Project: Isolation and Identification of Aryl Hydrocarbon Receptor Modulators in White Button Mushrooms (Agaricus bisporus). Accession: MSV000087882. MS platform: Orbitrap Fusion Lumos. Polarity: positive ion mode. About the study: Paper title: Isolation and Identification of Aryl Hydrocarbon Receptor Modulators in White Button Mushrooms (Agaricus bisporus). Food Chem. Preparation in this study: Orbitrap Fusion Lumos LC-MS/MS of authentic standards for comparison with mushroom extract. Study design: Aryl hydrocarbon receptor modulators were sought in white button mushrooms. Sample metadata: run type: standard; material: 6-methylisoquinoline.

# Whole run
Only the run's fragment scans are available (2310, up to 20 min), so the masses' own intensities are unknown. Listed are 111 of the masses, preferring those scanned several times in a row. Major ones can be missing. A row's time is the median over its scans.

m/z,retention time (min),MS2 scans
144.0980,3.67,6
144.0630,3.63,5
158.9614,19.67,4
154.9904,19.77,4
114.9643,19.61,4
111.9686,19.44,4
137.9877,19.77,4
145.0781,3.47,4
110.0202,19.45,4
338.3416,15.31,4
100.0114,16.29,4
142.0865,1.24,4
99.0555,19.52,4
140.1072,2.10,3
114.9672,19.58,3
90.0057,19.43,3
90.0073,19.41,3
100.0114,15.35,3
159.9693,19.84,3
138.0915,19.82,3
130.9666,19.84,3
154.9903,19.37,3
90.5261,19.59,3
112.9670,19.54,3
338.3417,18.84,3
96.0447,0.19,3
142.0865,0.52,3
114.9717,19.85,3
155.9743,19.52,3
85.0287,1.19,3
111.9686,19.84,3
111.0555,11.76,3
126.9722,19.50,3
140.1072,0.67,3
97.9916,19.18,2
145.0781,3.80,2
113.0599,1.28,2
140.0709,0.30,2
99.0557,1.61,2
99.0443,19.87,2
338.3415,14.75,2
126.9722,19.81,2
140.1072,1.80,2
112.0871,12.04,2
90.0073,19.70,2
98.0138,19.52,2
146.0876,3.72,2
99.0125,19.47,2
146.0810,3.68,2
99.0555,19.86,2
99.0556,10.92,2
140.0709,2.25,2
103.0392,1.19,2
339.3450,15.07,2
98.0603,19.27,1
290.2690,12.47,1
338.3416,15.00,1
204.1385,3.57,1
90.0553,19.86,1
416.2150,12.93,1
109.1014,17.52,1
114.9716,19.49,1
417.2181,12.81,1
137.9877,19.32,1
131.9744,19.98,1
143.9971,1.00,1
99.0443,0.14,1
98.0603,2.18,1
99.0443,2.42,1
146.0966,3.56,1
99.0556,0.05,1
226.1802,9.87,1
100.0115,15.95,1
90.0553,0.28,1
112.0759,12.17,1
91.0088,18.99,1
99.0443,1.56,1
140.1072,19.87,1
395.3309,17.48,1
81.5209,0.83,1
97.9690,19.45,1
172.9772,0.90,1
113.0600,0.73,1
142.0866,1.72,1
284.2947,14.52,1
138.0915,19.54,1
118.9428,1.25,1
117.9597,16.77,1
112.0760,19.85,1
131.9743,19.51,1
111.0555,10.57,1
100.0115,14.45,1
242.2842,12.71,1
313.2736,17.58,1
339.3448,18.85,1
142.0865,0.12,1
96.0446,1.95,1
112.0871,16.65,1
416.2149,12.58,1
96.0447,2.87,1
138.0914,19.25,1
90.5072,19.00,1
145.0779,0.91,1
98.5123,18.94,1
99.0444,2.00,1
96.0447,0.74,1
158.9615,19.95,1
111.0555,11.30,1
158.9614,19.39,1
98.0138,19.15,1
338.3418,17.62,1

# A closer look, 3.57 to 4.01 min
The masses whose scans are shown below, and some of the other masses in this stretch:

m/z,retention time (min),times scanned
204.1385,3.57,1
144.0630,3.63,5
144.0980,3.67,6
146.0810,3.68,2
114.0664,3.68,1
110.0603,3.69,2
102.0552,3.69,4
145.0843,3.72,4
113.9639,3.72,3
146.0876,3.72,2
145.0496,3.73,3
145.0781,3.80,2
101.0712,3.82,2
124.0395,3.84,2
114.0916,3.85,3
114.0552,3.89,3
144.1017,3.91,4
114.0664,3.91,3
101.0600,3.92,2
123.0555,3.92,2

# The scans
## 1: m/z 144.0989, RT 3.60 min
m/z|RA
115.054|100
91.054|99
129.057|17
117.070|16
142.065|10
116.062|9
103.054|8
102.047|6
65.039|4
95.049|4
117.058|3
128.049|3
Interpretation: No confident formula. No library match.

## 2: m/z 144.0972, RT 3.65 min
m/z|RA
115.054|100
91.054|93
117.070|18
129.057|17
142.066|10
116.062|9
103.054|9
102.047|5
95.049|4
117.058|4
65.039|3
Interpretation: No confident formula. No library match.

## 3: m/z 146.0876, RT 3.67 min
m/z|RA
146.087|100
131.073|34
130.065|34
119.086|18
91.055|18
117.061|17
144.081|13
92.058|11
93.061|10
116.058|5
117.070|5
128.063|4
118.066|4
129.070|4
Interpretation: No confident formula. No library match.

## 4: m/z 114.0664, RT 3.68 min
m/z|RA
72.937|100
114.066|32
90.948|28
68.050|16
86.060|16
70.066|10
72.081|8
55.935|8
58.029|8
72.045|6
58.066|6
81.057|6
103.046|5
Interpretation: Best ion formula, uncertain: C4H8N3O+. This scan alone may not settle the call.

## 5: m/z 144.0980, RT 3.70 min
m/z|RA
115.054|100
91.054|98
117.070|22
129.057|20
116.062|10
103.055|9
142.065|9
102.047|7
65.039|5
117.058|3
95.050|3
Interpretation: No confident formula. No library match.

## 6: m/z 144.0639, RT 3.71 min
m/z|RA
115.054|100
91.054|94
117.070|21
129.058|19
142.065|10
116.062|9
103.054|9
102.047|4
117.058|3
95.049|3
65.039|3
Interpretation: No confident formula. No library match.

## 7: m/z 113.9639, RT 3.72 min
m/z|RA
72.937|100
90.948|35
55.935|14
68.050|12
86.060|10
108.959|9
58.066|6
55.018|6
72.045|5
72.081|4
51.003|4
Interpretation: Reads as iron adduct ion (FeC2H4NO+). Estimated probability 0.97.

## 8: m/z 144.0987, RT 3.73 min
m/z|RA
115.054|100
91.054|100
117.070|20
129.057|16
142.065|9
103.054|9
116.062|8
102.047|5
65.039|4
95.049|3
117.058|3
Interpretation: No confident formula. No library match.

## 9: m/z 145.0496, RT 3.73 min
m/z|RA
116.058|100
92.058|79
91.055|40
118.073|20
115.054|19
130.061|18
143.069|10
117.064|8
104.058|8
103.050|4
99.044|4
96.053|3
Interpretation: The ion is C6H9O4+. This ion alone may not settle the call.

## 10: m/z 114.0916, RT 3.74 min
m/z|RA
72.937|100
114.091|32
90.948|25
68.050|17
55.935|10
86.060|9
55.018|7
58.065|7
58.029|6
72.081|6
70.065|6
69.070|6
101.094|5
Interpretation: Best ion formula, uncertain: C6H12NO+. Much of the strong signal is not assigned to this ion.

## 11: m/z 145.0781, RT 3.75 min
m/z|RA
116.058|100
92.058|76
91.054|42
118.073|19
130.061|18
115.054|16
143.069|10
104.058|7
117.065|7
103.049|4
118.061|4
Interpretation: Fragments with one fitting formula: 115.054 C9H7+, 91.054 C7H7+. Possible markers: 91.054 (benzyl or tropylium). No confident formula. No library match.

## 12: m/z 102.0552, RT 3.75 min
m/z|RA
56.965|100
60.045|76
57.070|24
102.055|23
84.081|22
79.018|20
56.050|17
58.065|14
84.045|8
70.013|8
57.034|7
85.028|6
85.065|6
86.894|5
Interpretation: The ion is C4H8NO2+. Much of the strong signal is not assigned to this ion.

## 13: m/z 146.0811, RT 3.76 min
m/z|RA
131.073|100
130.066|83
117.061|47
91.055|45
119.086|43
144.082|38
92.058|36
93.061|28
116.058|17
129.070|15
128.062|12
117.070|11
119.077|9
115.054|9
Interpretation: No confident formula. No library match.

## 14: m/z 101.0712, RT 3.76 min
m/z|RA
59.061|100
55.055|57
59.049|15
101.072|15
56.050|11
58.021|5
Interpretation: Likely formula C4H8N2O ([M+H]+, ion C4H9N2O+). Estimated probability 0.95.
Assigned peaks: 56.050 C3H6N+; 59.049 C3H7O+; 59.061 C2H7N2+; 101.072 precursor

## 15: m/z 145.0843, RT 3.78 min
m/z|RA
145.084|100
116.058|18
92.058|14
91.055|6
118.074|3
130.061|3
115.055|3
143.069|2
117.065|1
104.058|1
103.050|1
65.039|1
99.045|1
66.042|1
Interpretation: The ion is C10H10N+. What was isolated is the M+1 isotope of that ion.

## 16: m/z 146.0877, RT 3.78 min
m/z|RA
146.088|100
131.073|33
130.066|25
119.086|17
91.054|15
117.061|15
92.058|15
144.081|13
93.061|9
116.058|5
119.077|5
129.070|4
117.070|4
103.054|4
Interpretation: Best ion formula, uncertain: C10H10N+. What was isolated is the M+2 isotope of that ion. Estimated probability 0.89.

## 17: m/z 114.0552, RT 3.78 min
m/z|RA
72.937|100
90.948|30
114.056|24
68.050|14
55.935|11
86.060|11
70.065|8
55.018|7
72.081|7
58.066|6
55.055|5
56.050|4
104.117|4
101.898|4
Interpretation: Likely formula C5H7NO2 ([M+H]+, ion C5H8NO2+). Much of the strong signal is not assigned to this ion.

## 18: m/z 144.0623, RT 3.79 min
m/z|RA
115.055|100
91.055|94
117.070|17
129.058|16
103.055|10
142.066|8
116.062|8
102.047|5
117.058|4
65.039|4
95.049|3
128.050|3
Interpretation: No confident formula. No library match.

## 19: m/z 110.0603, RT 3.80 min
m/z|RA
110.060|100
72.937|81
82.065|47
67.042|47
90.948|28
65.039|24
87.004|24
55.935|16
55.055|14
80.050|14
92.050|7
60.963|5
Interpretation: Best ion formula, uncertain: C6H8NO+.

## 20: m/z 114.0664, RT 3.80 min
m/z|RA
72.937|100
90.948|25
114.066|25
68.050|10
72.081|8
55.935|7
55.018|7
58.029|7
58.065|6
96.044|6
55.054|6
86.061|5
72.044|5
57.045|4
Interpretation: Best ion formula, uncertain: C4H8N3O+. Much of the strong signal is not assigned to this ion.

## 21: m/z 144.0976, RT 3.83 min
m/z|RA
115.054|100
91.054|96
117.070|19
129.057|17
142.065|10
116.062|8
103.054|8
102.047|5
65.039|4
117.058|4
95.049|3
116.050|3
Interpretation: No confident formula. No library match.

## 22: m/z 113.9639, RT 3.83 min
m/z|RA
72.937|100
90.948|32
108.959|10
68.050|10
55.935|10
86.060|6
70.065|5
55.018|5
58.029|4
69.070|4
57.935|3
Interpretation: Reads as iron adduct ion (FeC2H4NO+). Estimated probability 0.97.

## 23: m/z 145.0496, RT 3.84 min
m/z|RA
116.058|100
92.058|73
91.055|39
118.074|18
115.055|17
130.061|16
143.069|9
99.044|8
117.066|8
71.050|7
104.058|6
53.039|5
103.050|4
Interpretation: Best ion formula, uncertain: C6H9O4+. This ion alone may not settle the call.

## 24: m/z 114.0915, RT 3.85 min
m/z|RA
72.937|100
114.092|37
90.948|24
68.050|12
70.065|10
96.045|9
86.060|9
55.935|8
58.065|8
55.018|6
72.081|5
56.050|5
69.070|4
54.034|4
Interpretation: Likely formula C6H11NO ([M+H]+, ion C6H12NO+). Much of the strong signal is not assigned to this ion.

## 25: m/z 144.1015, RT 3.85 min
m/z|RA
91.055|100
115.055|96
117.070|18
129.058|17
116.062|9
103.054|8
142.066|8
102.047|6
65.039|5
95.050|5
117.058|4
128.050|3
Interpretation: The ion is C7H14NO2+.

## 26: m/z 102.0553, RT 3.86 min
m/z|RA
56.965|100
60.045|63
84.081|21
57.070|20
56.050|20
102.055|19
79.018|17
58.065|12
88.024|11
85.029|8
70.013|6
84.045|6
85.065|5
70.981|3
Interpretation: The ion is C4H8NO2+. Much of the strong signal is not assigned to this ion.

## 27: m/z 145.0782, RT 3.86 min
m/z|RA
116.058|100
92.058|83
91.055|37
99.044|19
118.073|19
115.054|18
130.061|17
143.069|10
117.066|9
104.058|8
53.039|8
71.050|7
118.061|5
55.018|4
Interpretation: Fragments with one fitting formula: 91.055 C7H7+, 53.039 C4H5+. Possible markers: 91.055 (benzyl or tropylium). No confident formula. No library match.

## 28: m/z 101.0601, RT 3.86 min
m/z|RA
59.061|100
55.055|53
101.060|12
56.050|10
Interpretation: Likely formula C5H8O2 ([M+H]+, ion C5H9O2+).

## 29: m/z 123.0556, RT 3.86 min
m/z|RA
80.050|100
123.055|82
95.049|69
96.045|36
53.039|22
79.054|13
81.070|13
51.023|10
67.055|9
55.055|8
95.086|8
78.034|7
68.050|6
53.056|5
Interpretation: [M+H]+ of C6H6N2O, probably Nicotinamide, NC(=O)c1cccnc1. Estimated probability 0.81. Class: Pyridines and derivatives.
Assigned peaks: 51.023 C4H3+; 53.039 C4H5+; 55.055 C4H7+; 67.055 C5H7+; 68.050 C4H6N+; 78.034 C5H4N+; 80.050 C5H6N+; 96.045 C5H6NO+; 123.055 precursor
Structure candidates for C6H6N2O [M+H]+, most likely first: Nicotinamide, NC(=O)c1cccnc1 (0.81); not listed (0.19)

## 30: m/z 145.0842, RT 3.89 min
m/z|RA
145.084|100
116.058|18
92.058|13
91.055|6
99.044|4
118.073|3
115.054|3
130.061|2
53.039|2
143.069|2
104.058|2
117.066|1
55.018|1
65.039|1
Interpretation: The ion is C10H10N+. What was isolated is the M+1 isotope of that ion.

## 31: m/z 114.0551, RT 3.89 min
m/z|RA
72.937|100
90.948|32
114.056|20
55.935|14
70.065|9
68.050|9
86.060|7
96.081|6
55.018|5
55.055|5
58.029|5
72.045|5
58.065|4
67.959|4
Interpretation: Best ion formula, uncertain: C5H8NO2+. Much of the strong signal is not assigned to this ion.

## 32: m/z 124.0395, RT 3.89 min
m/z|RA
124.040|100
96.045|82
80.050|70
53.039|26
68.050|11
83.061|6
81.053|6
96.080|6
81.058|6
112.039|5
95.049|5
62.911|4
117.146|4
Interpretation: [M+H]+ of C6H5NO2, probably nicotinic acid, O=C(O)c1cccnc1. Estimated probability 0.73. Class: Pyridines and derivatives.
Assigned peaks: 53.039 C4H5+; 68.050 C4H6N+; 80.050 C5H6N+; 96.045 C5H6NO+; 124.040 precursor
Structure candidates for C6H5NO2 [M+H]+, most likely first: nicotinic acid, O=C(O)c1cccnc1 (0.73); Isonicotinic acid, O=C(O)c1ccncc1 (0.07); 1,4-dihydrofuro[3,4-b]pyrrol-6-one, O=C1OCc2cc[nH]c21 (0.03); not listed (0.17)

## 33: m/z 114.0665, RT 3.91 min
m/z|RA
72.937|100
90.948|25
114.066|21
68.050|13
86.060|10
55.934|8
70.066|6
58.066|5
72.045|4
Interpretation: Best ion formula, uncertain: C4H8N3O+. Much of the strong signal is not assigned to this ion.

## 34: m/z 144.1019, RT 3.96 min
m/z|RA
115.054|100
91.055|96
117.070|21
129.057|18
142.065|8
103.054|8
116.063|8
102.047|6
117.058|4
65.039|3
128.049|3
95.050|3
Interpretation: The ion is C7H14NO2+.

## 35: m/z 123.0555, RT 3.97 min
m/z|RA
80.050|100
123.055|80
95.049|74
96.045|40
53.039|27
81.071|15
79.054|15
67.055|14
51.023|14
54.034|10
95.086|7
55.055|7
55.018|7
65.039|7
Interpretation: [M+H]+ of C6H6N2O, probably Nicotinamide, NC(=O)c1cccnc1. Estimated probability 0.81. Class: Pyridines and derivatives.
Assigned peaks: 51.023 C4H3+; 53.039 C4H5+; 54.034 C3H4N+; 55.018 C3H3O+; 55.055 C4H7+; 65.039 C5H5+; 67.055 C5H7+; 80.050 C5H6N+; 96.045 C5H6NO+; 123.055 precursor
Structure candidates for C6H6N2O [M+H]+, most likely first: Nicotinamide, NC(=O)c1cccnc1 (0.81); not listed (0.19)

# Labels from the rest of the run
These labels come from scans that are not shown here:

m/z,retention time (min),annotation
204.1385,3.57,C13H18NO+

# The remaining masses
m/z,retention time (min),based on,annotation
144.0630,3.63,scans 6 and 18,no label
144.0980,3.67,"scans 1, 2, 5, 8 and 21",no label
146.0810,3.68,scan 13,no label
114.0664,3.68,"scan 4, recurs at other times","tentatively C4H8N3O+ (perhaps background, or a peak's tail)"
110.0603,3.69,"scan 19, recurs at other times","tentatively C6H8NO+ (perhaps background, or a peak's tail)"
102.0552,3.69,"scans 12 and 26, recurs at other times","probably C4H8NO2+ (the spectrum may be mixed) (perhaps background, or a peak's tail)"
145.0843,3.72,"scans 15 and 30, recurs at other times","perhaps an isotope peak of C10H10N+ (perhaps background, or a peak's tail)"
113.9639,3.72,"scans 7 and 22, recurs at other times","probably an iron adduct ion (perhaps background, or a peak's tail)"
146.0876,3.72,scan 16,perhaps an isotope peak of C10H10N+
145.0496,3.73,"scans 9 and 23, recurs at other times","probably C6H9O4+ (perhaps background, or a peak's tail)"
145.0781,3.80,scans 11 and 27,no label
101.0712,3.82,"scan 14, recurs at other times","probably C4H8N2O [M+H]+ (perhaps background, or a peak's tail)"
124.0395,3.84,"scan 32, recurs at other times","likely nicotinic acid, C6H5NO2 [M+H]+ (perhaps background, or a peak's tail)"
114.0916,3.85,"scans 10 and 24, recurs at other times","probably C6H11NO [M+H]+ (the spectrum may be mixed) (perhaps background, or a peak's tail)"
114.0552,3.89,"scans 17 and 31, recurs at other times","probably C5H7NO2 [M+H]+ (the spectrum may be mixed) (perhaps background, or a peak's tail)"
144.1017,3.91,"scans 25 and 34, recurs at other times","probably C7H14NO2+ (perhaps background, or a peak's tail)"
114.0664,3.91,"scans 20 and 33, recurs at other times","tentatively C4H8N3O+ (the spectrum may be mixed) (perhaps background, or a peak's tail)"
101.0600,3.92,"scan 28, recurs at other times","probably C5H8O2 [M+H]+ (perhaps background, or a peak's tail)"
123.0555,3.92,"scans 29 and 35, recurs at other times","likely Nicotinamide, C6H6N2O [M+H]+ (perhaps background, or a peak's tail)"